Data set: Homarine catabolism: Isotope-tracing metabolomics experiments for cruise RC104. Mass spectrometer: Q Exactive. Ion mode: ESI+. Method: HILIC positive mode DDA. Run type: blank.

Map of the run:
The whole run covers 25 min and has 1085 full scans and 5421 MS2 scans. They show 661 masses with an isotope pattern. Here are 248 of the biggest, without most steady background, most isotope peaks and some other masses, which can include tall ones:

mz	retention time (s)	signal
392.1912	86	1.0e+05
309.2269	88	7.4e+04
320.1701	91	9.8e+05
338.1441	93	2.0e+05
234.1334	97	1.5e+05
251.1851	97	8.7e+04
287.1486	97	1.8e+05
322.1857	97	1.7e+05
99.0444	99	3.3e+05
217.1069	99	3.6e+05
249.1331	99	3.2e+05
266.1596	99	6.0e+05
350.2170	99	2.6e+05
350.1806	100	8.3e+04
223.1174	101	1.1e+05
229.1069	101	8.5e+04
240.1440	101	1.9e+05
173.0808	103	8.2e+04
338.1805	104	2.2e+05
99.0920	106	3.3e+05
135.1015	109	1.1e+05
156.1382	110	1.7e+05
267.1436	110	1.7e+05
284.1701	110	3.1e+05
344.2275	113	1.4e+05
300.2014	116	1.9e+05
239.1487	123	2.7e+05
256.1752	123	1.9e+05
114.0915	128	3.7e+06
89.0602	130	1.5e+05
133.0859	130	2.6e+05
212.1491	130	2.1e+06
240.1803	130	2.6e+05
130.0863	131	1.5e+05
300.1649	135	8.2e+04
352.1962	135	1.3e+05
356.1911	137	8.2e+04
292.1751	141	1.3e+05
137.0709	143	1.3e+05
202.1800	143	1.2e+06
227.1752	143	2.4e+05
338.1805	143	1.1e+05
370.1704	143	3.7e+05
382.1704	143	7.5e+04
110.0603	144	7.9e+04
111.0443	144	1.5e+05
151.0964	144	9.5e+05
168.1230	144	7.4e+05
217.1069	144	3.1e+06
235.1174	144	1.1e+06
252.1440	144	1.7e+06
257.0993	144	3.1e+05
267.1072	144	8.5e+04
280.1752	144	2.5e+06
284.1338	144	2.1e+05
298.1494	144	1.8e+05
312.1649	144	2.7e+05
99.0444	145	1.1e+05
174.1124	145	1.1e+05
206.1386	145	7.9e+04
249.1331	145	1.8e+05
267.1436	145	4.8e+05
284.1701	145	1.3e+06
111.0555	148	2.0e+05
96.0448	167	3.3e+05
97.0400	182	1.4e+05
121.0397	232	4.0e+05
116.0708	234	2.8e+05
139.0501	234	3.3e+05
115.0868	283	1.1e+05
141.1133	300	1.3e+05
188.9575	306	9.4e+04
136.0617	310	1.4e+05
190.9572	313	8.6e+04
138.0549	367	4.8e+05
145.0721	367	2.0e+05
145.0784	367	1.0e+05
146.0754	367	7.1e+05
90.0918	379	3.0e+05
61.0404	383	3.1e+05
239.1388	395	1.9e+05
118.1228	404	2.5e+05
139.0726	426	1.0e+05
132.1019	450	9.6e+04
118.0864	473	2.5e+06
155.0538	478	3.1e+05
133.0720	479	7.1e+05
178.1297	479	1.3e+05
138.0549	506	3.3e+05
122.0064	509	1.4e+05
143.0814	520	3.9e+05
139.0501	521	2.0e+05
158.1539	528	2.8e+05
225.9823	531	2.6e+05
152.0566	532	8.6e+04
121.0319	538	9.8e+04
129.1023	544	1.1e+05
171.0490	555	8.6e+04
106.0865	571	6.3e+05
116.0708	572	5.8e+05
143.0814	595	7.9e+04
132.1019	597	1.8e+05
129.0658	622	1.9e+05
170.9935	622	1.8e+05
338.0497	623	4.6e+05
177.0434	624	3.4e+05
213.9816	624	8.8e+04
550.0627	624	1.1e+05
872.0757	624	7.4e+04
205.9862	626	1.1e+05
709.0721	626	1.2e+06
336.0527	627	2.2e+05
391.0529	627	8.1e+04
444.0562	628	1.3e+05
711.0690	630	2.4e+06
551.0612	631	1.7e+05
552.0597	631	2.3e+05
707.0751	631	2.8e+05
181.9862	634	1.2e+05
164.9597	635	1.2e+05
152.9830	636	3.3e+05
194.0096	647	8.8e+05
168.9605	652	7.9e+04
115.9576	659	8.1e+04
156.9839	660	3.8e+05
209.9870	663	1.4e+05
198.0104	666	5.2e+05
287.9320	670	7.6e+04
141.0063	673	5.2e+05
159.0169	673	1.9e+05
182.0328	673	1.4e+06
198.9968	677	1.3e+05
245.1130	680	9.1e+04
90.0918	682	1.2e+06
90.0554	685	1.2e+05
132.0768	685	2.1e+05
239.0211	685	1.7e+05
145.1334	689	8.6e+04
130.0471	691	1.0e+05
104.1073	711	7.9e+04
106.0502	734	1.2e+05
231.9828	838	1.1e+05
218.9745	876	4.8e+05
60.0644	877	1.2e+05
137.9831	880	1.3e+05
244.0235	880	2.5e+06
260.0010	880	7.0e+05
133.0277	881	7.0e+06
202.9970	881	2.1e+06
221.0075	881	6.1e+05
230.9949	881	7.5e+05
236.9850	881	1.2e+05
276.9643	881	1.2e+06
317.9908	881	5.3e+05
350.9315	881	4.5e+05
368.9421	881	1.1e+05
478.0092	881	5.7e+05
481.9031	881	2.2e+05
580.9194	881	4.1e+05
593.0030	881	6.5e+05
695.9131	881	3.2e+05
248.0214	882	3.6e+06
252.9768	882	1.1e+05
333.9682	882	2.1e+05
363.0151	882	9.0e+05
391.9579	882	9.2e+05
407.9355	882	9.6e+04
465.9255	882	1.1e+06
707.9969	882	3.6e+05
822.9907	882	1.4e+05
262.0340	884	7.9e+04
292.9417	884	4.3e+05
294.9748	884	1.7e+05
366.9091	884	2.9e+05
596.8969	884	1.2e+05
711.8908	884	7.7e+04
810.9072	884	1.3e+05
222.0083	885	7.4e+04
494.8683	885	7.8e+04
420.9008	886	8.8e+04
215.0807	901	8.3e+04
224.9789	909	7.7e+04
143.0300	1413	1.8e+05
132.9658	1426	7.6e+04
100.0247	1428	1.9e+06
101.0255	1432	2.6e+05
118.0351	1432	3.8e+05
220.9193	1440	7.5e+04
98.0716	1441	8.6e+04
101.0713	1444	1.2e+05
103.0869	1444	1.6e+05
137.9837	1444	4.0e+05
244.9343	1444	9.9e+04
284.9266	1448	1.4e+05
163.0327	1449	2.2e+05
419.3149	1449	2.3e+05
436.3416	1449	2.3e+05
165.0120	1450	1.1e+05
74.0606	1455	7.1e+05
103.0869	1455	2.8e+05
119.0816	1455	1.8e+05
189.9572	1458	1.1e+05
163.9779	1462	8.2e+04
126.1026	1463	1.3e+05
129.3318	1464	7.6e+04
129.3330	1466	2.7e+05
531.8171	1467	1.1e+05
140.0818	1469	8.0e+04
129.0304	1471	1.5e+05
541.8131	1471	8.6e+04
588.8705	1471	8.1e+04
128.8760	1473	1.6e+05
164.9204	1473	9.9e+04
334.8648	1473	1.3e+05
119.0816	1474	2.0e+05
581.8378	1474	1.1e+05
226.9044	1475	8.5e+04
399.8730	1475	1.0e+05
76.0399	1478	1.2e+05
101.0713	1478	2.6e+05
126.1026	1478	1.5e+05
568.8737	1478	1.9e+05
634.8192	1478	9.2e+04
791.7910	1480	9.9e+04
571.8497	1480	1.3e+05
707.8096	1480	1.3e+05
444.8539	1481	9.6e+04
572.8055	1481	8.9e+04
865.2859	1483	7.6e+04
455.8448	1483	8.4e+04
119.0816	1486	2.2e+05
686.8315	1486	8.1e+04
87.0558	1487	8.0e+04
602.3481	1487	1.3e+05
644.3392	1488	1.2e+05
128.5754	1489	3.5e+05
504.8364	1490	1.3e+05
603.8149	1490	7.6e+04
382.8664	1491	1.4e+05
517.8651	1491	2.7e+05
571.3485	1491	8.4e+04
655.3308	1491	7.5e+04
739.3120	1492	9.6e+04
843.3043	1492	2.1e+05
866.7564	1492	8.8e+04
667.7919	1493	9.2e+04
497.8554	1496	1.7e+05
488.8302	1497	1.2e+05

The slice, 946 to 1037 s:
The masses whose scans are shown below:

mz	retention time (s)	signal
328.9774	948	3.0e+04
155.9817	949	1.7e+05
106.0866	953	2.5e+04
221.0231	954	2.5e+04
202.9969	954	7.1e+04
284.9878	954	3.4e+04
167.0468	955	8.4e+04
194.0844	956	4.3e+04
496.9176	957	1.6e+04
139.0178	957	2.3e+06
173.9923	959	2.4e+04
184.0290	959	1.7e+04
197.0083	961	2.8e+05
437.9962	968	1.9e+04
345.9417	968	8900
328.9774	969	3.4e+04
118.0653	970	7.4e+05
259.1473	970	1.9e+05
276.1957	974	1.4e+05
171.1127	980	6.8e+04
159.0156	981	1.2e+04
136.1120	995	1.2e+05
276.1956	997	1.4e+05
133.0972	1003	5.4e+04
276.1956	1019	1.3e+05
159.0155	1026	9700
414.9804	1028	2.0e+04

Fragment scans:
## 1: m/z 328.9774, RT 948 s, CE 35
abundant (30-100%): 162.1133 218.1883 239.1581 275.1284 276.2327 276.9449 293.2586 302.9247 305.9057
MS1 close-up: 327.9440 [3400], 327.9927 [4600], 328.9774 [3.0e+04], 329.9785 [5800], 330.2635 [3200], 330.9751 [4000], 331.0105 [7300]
Reads as inorganic or metal-containing ion. This scan alone may not settle the call.

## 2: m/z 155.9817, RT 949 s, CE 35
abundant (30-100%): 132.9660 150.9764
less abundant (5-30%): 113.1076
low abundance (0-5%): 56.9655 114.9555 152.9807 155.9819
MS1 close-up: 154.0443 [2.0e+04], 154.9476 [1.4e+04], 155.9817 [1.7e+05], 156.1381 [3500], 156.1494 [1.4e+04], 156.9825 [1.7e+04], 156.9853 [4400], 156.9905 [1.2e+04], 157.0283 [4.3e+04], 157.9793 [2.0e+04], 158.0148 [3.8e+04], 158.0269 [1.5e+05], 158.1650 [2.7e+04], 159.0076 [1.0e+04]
Reads as inorganic or metal-containing ion.

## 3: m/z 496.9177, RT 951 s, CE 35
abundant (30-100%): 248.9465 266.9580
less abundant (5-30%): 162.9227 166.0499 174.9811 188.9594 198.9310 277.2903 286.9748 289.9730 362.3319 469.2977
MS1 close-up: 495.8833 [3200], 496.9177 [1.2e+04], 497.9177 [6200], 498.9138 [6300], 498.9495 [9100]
Reads as inorganic or metal-containing ion.

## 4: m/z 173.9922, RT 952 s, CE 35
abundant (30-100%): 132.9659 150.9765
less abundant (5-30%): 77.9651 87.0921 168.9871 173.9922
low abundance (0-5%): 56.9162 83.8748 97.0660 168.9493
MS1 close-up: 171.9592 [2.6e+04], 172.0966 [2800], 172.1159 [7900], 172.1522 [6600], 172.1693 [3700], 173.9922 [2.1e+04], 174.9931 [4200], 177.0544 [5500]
Reads as inorganic or metal-containing ion.

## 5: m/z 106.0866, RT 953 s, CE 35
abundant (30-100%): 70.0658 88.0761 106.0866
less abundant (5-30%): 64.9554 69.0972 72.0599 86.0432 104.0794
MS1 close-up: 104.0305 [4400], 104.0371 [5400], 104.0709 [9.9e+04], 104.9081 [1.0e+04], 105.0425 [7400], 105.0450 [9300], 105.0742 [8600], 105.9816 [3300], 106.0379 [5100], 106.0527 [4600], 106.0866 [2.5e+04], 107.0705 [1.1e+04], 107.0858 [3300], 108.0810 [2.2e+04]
[M+H]+ of C4H11NO2, probably Diethanolamine, OCCNCCO. Class: Organonitrogen compounds. This scan alone may not settle the call.
Peak formulas, by exact mass:
  70.0658 C4H8N+
  88.0761 C4H10NO+
Candidates for C4H11NO2 [M+H]+, with the chance of each:
  Diethanolamine, OCCNCCO, p=0.81
  not listed, p=0.19

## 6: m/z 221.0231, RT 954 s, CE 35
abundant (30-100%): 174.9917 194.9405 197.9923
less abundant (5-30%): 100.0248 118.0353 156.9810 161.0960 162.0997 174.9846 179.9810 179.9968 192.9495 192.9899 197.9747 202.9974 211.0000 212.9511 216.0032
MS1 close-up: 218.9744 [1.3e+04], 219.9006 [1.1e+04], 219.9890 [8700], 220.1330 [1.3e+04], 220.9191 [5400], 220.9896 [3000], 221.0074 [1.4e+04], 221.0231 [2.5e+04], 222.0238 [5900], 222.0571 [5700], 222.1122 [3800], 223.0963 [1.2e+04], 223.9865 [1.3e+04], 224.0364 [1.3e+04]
Reads as inorganic or metal-containing ion. This scan alone may not settle the call.

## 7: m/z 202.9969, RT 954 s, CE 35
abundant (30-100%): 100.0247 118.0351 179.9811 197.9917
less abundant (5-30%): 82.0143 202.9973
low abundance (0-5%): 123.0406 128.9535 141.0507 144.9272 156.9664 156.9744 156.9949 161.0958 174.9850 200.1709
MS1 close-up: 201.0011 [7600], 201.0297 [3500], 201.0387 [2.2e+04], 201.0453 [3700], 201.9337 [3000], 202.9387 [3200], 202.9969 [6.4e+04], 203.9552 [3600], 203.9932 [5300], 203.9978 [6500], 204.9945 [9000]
Reads as magnesium adduct ion (MgC4H7N2O4S+).

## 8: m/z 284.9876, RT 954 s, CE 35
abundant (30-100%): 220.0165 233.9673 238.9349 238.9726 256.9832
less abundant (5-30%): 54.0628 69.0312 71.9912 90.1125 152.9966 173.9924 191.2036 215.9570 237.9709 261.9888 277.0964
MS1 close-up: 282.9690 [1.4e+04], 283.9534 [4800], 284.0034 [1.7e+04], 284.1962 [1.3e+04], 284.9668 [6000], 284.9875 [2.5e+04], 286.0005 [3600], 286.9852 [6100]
Reads as inorganic or metal-containing ion.

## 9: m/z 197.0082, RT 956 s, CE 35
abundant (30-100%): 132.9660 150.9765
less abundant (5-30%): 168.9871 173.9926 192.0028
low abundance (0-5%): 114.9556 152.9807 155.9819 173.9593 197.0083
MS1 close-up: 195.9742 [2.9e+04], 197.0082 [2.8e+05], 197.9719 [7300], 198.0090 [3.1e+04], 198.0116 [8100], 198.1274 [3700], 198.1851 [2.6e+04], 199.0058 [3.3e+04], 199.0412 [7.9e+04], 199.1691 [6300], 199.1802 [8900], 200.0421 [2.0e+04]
Reads as inorganic or metal-containing ion.

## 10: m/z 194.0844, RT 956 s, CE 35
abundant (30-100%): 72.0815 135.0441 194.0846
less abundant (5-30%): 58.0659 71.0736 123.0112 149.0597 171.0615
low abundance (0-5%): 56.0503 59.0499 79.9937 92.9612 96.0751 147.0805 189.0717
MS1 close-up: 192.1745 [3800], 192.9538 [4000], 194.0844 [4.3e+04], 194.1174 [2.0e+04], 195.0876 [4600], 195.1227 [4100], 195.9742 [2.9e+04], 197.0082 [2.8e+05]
Best ion formula, uncertain: C7H16NO3S+.
Peak formulas, by exact mass:
  58.0659 C3H8N+
  72.0815 C4H10N+
  123.0112 C3H7O3S+
  194.0846 C7H16NO3S+ (precursor)

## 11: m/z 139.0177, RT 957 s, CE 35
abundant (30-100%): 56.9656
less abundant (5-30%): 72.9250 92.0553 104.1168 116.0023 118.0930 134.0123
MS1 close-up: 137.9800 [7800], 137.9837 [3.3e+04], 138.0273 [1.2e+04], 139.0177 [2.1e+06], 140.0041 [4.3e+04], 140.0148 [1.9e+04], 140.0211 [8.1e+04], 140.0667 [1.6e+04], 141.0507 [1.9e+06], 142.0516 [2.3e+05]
Reads as calcium adduct ion (CaC4H7N2O+).

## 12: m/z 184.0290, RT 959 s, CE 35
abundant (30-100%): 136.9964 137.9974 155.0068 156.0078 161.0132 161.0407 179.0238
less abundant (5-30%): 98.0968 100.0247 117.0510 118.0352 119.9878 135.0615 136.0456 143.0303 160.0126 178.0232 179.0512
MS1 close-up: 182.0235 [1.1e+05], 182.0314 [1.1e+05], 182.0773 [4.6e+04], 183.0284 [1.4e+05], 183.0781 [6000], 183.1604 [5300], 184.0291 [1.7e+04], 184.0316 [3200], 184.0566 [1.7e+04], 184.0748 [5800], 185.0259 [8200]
Reads as iron adduct ion (FeC6H12N2O+). The spectrum may be mixed.

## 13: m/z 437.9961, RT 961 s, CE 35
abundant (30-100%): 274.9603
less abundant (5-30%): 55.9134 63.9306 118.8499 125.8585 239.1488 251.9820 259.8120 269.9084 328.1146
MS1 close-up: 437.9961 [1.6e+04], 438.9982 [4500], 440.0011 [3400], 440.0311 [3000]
Reads as inorganic or metal-containing ion.

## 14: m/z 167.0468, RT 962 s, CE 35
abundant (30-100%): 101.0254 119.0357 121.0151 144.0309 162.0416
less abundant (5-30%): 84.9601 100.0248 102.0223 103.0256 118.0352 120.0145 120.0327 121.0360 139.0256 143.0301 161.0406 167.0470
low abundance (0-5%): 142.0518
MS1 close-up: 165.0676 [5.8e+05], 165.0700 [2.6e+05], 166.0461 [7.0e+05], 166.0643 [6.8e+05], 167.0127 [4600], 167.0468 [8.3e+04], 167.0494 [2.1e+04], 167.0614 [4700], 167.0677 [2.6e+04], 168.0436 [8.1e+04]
No confident match or formula.

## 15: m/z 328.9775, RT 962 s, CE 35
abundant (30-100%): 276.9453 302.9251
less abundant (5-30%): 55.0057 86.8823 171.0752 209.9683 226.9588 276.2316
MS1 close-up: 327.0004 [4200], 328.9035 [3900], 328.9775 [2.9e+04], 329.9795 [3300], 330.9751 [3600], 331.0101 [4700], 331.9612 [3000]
Reads as inorganic or metal-containing ion.

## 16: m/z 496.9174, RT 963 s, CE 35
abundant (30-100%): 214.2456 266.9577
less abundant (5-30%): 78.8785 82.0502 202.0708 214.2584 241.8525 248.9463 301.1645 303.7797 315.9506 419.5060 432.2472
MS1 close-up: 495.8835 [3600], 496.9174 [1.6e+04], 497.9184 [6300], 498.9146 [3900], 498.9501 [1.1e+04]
Reads as inorganic or metal-containing ion. This scan alone may not settle the call.

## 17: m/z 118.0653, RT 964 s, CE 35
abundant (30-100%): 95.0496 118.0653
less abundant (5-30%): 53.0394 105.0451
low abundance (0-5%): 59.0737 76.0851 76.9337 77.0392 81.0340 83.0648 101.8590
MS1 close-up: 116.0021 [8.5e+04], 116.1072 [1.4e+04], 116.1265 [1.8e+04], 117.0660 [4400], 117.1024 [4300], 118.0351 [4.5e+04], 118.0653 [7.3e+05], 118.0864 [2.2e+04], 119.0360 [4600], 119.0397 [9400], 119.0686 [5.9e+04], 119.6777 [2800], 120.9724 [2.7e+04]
Best ion formula, uncertain: C8H8N+.

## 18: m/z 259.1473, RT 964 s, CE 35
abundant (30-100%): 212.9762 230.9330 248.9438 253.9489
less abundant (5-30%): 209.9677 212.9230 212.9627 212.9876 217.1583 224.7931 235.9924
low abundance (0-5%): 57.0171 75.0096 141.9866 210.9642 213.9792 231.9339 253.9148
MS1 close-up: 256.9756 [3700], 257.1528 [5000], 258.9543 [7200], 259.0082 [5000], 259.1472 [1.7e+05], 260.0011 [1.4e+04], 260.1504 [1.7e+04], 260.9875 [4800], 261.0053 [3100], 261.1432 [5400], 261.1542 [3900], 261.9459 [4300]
Reads as inorganic or metal-containing ion.

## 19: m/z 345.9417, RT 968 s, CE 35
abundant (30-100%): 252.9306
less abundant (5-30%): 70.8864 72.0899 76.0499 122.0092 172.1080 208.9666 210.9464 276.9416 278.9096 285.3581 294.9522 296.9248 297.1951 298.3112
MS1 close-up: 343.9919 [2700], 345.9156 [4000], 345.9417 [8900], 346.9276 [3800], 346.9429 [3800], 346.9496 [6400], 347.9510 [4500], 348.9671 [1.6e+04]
Reads as inorganic or metal-containing ion.

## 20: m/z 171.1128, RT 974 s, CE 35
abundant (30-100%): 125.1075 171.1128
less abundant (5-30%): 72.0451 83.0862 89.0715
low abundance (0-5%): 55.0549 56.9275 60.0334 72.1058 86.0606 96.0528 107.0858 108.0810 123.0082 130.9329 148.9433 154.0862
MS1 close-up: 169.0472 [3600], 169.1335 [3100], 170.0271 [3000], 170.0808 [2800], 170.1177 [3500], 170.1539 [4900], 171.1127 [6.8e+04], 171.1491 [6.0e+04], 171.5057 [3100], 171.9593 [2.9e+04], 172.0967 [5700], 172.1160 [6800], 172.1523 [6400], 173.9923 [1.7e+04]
Likely formula C8H14N2O2 ([M+H]+, ion C8H15N2O2+). Class: Carboxylic acids and derivatives.
Peak formulas, by exact mass:
  72.0451 C3H6NO+
  83.0862 C6H11+
  89.0715 C3H9N2O+
  125.1075 C7H13N2+
  154.0862 C8H12NO2+
  171.1128 C8H15N2O2+ (precursor)

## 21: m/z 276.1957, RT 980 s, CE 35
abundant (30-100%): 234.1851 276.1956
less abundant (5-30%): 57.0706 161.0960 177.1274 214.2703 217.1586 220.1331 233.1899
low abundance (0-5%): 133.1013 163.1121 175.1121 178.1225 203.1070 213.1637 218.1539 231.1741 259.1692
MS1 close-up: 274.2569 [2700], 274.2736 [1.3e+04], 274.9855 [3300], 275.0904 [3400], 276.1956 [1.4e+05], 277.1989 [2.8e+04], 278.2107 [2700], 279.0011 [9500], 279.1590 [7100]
Composition C17H26NO2+; not identified further.
Peak formulas, by exact mass:
  57.0706 C4H9+
  161.0960 C11H13O+
  177.1274 C12H17O+
  217.1586 C15H21O+
  220.1331 C13H18NO2+
  233.1899 C16H25O+
  234.1851 C15H24NO+
  276.1956 C17H26NO2+ (precursor)
Candidates for C17H25NO2 [M+H]+, with the chance of each:
  CC(C)(C)c1cc(C2CC(=O)N2)cc(C(C)(C)C)c1O (in silico), p=0.10
  3-(3,5-ditert-butyl-2-hydroxyphenyl)prop-2-enamide, CC(C)(C)c1cc(C=CC(N)=O)c(O)c(C(C)(C)C)c1, p=0.03
  not listed, p=0.87

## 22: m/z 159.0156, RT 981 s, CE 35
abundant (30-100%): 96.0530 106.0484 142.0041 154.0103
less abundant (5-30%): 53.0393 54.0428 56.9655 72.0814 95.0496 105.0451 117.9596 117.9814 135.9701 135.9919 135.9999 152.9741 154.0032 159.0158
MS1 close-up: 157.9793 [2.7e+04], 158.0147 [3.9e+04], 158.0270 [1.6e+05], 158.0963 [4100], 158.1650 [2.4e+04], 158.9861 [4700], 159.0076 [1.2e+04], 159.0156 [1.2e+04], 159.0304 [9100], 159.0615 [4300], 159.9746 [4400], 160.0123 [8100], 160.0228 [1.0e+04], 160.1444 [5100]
No annotation. The spectrum may be mixed.

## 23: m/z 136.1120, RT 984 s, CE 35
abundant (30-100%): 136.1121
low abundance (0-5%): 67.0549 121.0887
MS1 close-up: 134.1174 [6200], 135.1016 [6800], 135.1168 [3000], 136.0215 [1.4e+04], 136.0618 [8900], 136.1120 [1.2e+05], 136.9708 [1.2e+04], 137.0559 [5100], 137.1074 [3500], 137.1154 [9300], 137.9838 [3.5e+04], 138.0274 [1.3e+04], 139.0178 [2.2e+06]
Composition C9H14N+; not identified further.
Peak formulas, by exact mass:
  67.0549 C5H7+
  121.0887 C8H11N+•
  136.1121 C9H14N+ (precursor)

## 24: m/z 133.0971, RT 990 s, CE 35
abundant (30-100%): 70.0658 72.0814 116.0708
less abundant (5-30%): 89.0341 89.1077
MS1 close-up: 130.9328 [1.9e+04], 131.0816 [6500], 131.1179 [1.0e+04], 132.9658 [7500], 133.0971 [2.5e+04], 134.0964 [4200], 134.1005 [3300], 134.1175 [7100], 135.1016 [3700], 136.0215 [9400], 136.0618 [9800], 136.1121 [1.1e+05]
Likely formula C5H12N2O2 ([M+H]+, ion C5H13N2O2+). Class: Carboxylic acids and derivatives.
Peak formulas, by exact mass:
  70.0658 C4H8N+
  72.0814 C4H10N+
  89.0341 C2H5N2O2+
  89.1077 C4H13N2+
  116.0708 C5H10NO2+

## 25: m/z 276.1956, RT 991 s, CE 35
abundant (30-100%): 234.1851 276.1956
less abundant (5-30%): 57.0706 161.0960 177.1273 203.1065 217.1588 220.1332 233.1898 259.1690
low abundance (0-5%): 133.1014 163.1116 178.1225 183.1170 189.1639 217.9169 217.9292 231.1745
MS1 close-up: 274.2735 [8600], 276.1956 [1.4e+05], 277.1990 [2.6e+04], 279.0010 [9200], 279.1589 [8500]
Composition C17H26NO2+; not identified further.
Peak formulas, by exact mass:
  57.0706 C4H9+
  161.0960 C11H13O+
  177.1273 C12H17O+
  203.1065 C13H15O2+
  217.1588 C15H21O+
  220.1332 C13H18NO2+
  233.1898 C16H25O+
  234.1851 C15H24NO+
  259.1690 C17H23O2+
  276.1956 C17H26NO2+ (precursor)
Candidates for C17H25NO2 [M+H]+, with the chance of each:
  CC(C)(C)c1cc(C2CC(=O)N2)cc(C(C)(C)C)c1O (in silico), p=0.10
  3-(3,5-ditert-butyl-2-hydroxyphenyl)prop-2-enamide, CC(C)(C)c1cc(C=CC(N)=O)c(O)c(C(C)(C)C)c1, p=0.03
  not listed, p=0.87

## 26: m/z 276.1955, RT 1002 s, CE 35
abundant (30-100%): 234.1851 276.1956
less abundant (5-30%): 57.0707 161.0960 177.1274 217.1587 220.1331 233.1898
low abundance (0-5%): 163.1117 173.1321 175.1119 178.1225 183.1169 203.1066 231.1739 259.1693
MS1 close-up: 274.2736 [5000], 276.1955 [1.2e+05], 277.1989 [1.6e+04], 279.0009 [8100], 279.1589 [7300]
Composition C17H26NO2+; not identified further.
Peak formulas, by exact mass:
  57.0707 C4H9+
  161.0960 C11H13O+
  177.1274 C12H17O+
  217.1587 C15H21O+
  220.1331 C13H18NO2+
  233.1898 C16H25O+
  234.1851 C15H24NO+
  259.1693 C17H23O2+
  276.1956 C17H26NO2+ (precursor)
Candidates for C17H25NO2 [M+H]+, with the chance of each:
  CC(C)(C)c1cc(C2CC(=O)N2)cc(C(C)(C)C)c1O (in silico), p=0.10
  3-(3,5-ditert-butyl-2-hydroxyphenyl)prop-2-enamide, CC(C)(C)c1cc(C=CC(N)=O)c(O)c(C(C)(C)C)c1, p=0.03
  not listed, p=0.87

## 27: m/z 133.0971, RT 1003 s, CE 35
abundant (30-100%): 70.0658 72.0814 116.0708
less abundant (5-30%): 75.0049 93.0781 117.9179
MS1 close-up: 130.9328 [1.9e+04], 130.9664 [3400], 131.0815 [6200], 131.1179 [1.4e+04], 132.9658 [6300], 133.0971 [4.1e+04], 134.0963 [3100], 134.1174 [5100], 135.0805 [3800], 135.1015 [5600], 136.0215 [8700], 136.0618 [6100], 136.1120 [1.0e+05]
Likely formula C5H12N2O2 ([M+H]+, ion C5H13N2O2+). Class: Carboxylic acids and derivatives.
Peak formulas, by exact mass:
  70.0658 C4H8N+
  72.0814 C4H10N+
  116.0708 C5H10NO2+

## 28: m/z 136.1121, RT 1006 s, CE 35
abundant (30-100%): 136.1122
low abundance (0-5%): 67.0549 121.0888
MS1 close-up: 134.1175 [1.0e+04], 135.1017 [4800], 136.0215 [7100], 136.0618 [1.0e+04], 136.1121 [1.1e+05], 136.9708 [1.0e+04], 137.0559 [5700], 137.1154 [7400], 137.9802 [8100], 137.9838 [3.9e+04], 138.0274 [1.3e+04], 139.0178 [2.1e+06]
Composition C9H14N+; not identified further.
Peak formulas, by exact mass:
  67.0549 C5H7+
  121.0888 C8H11N+•
  136.1122 C9H14N+ (precursor)

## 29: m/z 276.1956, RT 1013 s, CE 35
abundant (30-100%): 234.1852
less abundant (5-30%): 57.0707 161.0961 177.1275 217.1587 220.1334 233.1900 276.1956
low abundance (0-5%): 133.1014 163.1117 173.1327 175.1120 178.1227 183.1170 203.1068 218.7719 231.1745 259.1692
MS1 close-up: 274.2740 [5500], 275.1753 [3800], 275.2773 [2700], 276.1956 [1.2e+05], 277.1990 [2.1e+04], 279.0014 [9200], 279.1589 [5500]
Composition C17H26NO2+; not identified further.
Peak formulas, by exact mass:
  57.0707 C4H9+
  161.0961 C11H13O+
  177.1275 C12H17O+
  217.1587 C15H21O+
  220.1334 C13H18NO2+
  233.1900 C16H25O+
  234.1852 C15H24NO+
  259.1692 C17H23O2+
  276.1956 C17H26NO2+ (precursor)

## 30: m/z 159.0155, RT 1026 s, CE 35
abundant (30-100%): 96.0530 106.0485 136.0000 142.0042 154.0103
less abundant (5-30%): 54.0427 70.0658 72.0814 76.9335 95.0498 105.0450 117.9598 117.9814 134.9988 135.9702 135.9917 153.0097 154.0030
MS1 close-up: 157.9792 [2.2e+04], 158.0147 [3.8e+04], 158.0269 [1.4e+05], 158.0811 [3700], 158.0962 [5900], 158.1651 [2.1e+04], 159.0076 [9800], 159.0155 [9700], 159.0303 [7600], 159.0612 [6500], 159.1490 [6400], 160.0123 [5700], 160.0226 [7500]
Not annotated. The spectrum may be mixed.

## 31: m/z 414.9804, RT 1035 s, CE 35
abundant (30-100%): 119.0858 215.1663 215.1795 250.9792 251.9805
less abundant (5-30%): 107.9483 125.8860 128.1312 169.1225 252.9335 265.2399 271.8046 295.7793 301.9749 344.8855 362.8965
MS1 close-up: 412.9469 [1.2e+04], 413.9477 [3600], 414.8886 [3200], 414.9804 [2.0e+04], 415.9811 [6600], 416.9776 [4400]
Unknown.

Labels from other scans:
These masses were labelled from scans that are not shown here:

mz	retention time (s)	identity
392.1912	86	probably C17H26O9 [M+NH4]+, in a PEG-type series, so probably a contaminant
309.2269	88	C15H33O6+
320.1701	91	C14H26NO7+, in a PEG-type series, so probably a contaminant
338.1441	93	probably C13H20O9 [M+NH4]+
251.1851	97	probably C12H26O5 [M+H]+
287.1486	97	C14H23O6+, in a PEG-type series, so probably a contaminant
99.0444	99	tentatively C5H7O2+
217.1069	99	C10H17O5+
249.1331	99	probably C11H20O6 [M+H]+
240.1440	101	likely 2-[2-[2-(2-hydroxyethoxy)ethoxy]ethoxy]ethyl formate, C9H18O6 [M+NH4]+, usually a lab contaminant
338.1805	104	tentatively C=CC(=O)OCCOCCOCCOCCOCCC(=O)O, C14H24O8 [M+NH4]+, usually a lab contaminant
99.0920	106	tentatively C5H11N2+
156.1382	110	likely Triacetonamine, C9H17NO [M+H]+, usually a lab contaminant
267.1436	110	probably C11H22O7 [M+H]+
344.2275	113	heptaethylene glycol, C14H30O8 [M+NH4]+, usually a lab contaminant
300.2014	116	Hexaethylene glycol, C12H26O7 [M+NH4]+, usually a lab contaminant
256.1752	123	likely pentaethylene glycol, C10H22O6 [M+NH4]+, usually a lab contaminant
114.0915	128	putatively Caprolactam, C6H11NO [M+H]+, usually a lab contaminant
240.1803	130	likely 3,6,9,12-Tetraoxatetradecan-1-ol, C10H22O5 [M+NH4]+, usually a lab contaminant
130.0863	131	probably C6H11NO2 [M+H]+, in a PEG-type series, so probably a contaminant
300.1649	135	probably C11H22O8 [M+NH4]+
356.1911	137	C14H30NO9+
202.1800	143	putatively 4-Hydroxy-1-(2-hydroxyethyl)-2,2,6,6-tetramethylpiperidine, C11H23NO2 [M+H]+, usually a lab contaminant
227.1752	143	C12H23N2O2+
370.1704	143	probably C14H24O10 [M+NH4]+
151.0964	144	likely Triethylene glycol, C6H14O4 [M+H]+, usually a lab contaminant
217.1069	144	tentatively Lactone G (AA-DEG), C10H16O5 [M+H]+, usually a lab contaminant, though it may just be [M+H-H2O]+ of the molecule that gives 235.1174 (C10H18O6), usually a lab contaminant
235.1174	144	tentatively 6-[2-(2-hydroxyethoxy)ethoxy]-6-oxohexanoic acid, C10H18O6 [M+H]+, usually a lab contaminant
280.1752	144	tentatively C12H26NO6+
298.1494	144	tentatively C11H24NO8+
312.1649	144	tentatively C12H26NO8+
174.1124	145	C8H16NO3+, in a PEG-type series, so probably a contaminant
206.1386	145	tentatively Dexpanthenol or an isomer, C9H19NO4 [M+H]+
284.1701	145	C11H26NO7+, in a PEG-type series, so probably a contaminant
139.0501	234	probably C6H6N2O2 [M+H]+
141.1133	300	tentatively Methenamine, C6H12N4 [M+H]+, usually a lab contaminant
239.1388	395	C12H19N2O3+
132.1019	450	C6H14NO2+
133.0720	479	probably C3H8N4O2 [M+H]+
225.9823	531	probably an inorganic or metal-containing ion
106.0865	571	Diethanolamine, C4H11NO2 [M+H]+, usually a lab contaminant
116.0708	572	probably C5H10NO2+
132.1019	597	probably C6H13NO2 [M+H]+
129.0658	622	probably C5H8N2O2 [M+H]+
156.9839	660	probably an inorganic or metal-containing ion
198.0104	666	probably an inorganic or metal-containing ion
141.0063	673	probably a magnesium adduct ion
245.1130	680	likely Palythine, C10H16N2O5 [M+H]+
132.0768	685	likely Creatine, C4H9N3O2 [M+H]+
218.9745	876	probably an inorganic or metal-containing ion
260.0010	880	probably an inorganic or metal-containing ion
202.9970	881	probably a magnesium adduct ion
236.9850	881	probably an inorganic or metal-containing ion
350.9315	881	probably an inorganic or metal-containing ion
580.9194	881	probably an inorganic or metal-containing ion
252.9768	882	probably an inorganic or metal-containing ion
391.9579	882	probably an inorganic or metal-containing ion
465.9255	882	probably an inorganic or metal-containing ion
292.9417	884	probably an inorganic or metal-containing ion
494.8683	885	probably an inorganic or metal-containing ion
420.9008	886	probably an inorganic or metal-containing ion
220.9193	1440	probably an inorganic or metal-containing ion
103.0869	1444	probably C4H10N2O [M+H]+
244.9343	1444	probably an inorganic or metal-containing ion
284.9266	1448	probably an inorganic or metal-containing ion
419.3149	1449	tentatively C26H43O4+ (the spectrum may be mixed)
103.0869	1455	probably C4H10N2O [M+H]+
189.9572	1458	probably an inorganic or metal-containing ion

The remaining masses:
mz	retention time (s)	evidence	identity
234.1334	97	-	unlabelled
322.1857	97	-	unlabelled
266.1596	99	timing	probably [M+NH4]+ of the molecule that gives 249.1331 (C11H20O6)
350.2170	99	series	likely an ethoxylated polymer, one of a series with steps of C2H4O
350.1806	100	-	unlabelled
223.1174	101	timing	probably [M+H]+ of the molecule that gives 240.1440 (C9H18O6), usually a lab contaminant
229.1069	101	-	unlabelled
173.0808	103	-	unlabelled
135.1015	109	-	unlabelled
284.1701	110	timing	probably [M+NH4]+ of the molecule that gives 267.1436 (C11H22O7)
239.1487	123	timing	probably [M+H]+ of the molecule that gives 256.1752 (likely pentaethylene glycol), usually a lab contaminant
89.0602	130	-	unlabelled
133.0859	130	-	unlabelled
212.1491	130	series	likely an ethoxylated polymer, one of a series with steps of C2H4O
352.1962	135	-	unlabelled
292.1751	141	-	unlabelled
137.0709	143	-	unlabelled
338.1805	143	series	likely an ethoxylated polymer, one of a series with steps of C2H4O
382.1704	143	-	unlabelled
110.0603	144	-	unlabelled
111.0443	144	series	likely an ethoxylated polymer, one of a series with steps of C2H4O
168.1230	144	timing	probably [M+NH4]+ of the molecule that gives 151.0964 (likely Triethylene glycol), usually a lab contaminant
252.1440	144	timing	probably [M+NH4]+ of the molecule that gives 235.1174 (C10H18O6), usually a lab contaminant
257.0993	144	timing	probably [M+Na]+ of the molecule that gives 235.1174 (C10H18O6), usually a lab contaminant
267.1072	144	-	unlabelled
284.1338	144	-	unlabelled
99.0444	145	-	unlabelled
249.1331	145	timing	probably [M+H-H2O]+ of the molecule that gives 284.1701 (C11H22O7), in a PEG-type series, so probably a contaminant
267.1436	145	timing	probably [M+H]+ of the molecule that gives 284.1701 (C11H22O7), in a PEG-type series, so probably a contaminant
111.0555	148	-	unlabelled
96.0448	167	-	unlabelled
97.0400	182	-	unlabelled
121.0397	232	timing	probably [M+H-H2O]+ of the molecule that gives 139.0501 (C6H6N2O2)
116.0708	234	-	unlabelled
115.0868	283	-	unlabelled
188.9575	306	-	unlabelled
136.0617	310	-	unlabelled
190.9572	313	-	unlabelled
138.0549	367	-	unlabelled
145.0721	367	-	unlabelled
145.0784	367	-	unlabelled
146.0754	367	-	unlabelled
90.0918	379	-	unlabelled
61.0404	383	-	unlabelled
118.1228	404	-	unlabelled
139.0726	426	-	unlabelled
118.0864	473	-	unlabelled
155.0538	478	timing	probably [M+Na]+ of the molecule that gives 133.0720 (C3H8N4O2)
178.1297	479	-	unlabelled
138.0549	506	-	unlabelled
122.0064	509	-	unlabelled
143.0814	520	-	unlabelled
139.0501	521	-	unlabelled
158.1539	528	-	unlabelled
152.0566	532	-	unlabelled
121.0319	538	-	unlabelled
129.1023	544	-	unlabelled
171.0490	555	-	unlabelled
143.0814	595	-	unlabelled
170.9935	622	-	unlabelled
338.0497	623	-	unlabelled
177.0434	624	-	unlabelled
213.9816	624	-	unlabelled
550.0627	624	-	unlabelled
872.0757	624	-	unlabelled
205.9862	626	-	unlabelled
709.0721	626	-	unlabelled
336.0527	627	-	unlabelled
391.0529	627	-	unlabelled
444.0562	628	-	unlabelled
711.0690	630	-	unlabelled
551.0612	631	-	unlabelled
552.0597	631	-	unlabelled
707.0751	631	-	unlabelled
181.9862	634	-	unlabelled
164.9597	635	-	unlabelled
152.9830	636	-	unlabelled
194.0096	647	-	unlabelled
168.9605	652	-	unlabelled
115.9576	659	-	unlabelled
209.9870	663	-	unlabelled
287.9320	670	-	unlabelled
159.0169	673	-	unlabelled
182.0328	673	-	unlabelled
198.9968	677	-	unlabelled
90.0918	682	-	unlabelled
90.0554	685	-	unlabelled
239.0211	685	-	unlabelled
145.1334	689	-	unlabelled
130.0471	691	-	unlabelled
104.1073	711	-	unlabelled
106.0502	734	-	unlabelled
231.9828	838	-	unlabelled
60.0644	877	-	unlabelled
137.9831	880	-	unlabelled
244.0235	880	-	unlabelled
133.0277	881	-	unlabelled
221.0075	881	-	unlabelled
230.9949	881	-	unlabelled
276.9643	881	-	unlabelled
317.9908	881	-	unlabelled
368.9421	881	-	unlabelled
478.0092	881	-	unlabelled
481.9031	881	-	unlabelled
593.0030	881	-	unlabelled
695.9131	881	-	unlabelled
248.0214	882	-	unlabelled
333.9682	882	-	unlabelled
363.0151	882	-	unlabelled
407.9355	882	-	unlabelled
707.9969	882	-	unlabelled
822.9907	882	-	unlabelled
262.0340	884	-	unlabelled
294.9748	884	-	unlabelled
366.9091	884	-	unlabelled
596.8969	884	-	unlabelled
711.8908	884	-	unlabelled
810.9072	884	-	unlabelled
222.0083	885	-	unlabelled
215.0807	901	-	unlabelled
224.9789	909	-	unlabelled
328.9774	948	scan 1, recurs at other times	probably an inorganic or metal-containing ion (perhaps background, or a peak's tail)
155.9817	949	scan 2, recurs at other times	probably an inorganic or metal-containing ion (perhaps background, or a peak's tail)
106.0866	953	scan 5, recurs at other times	likely Diethanolamine, C4H11NO2 [M+H]+, usually a lab contaminant (perhaps background, or a peak's tail)
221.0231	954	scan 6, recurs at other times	probably an inorganic or metal-containing ion (perhaps background, or a peak's tail)
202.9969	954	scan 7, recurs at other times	probably a magnesium adduct ion (perhaps background, or a peak's tail)
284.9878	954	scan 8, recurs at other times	probably an inorganic or metal-containing ion (perhaps background, or a peak's tail)
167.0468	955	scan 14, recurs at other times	unlabelled (perhaps background, or a peak's tail)
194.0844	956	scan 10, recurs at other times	tentatively C7H16NO3S+ (perhaps background, or a peak's tail)
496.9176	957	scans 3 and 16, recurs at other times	probably an inorganic or metal-containing ion (perhaps background, or a peak's tail)
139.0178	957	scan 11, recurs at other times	probably a calcium adduct ion (perhaps background, or a peak's tail)
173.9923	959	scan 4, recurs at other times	probably an inorganic or metal-containing ion (perhaps background, or a peak's tail)
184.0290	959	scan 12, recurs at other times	probably an iron adduct ion (perhaps background, or a peak's tail)
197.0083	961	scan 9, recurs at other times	probably an inorganic or metal-containing ion (perhaps background, or a peak's tail)
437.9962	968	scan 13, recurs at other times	probably an inorganic or metal-containing ion (perhaps background, or a peak's tail)
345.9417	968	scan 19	probably an inorganic or metal-containing ion
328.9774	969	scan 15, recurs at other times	probably an inorganic or metal-containing ion (perhaps background, or a peak's tail)
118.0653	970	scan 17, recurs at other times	tentatively C8H8N+ (perhaps background, or a peak's tail)
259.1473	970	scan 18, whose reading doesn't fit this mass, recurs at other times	unlabelled (perhaps background, or a peak's tail)
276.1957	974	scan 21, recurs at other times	C17H26NO2+ (perhaps background, or a peak's tail)
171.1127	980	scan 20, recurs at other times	probably C8H14N2O2 [M+H]+ (perhaps background, or a peak's tail)
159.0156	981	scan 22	unlabelled
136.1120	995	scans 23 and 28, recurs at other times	C9H14N+ (perhaps background, or a peak's tail)
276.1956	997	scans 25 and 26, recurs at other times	C17H26NO2+ (perhaps background, or a peak's tail)
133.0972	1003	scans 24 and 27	probably C5H12N2O2 [M+H]+
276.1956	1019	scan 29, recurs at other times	C17H26NO2+ (perhaps background, or a peak's tail)
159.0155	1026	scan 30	unlabelled
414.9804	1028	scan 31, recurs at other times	unlabelled (perhaps background, or a peak's tail)
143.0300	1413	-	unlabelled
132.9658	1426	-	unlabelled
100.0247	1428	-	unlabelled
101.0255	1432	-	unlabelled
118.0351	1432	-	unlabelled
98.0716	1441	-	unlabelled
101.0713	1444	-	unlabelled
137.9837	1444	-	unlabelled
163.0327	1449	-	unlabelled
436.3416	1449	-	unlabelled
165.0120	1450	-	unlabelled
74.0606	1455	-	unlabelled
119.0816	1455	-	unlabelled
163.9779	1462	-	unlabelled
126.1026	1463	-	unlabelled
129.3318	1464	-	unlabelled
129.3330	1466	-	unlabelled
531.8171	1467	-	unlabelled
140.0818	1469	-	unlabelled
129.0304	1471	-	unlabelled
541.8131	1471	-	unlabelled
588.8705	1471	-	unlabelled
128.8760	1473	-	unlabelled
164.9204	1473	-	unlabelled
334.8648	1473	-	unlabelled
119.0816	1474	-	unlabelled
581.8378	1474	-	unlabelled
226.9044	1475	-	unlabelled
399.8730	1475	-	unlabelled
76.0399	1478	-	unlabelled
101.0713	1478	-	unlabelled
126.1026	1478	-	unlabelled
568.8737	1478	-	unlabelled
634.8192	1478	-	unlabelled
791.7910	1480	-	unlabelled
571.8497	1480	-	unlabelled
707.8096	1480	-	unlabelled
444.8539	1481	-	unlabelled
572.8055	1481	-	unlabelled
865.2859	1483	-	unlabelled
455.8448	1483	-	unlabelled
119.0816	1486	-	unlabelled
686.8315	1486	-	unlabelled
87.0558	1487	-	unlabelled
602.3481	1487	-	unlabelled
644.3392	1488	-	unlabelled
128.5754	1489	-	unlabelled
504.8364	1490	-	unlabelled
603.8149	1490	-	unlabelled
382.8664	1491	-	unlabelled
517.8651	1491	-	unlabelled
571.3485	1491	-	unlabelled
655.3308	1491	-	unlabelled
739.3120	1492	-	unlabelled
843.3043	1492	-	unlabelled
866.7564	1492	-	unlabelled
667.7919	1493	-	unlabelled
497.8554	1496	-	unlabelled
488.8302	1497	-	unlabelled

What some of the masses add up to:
- At 99 s, 2 masses probably come from one molecule, C11H20O6: 249.1331 [M+H]+ and 266.1596 [M+NH4]+.
- At 101 s, 2 masses probably come from one molecule, likely 2-[2-[2-(2-hydroxyethoxy)ethoxy]ethoxy]ethyl formate (C9H18O6), usually a lab contaminant: 240.1440 [M+NH4]+ and 223.1174 [M+H]+.
- At 110 s, 2 masses probably come from one molecule, C11H22O7: 267.1436 [M+H]+ and 284.1701 [M+NH4]+.
- At 123 s, 2 masses probably come from one molecule, likely pentaethylene glycol (C10H22O6), usually a lab contaminant: 256.1752 [M+NH4]+ and 239.1487 [M+H]+.
- At 144 s, 2 masses probably come from one molecule, likely Triethylene glycol (C6H14O4), usually a lab contaminant: 151.0964 [M+H]+ and 168.1230 [M+NH4]+.
- At 144 s, 3 masses probably come from one molecule, tentatively 6-[2-(2-hydroxyethoxy)ethoxy]-6-oxohexanoic acid (C10H18O6), usually a lab contaminant: 235.1174 [M+H]+, 257.0993 [M+Na]+ and 252.1440 [M+NH4]+.
- At 145 s, 3 masses probably come from one molecule, C11H22O7, in a PEG-type series, so probably a contaminant: 284.1701 [M+NH4]+, 267.1436 [M+H]+ and 249.1331 [M+H-H2O]+.
- At 234 s, 2 masses probably come from one molecule, C6H6N2O2: 139.0501 [M+H]+ and 121.0397 [M+H-H2O]+.
- At 479 s, 2 masses probably come from one molecule, C3H8N4O2: 133.0720 [M+H]+ and 155.0538 [M+Na]+.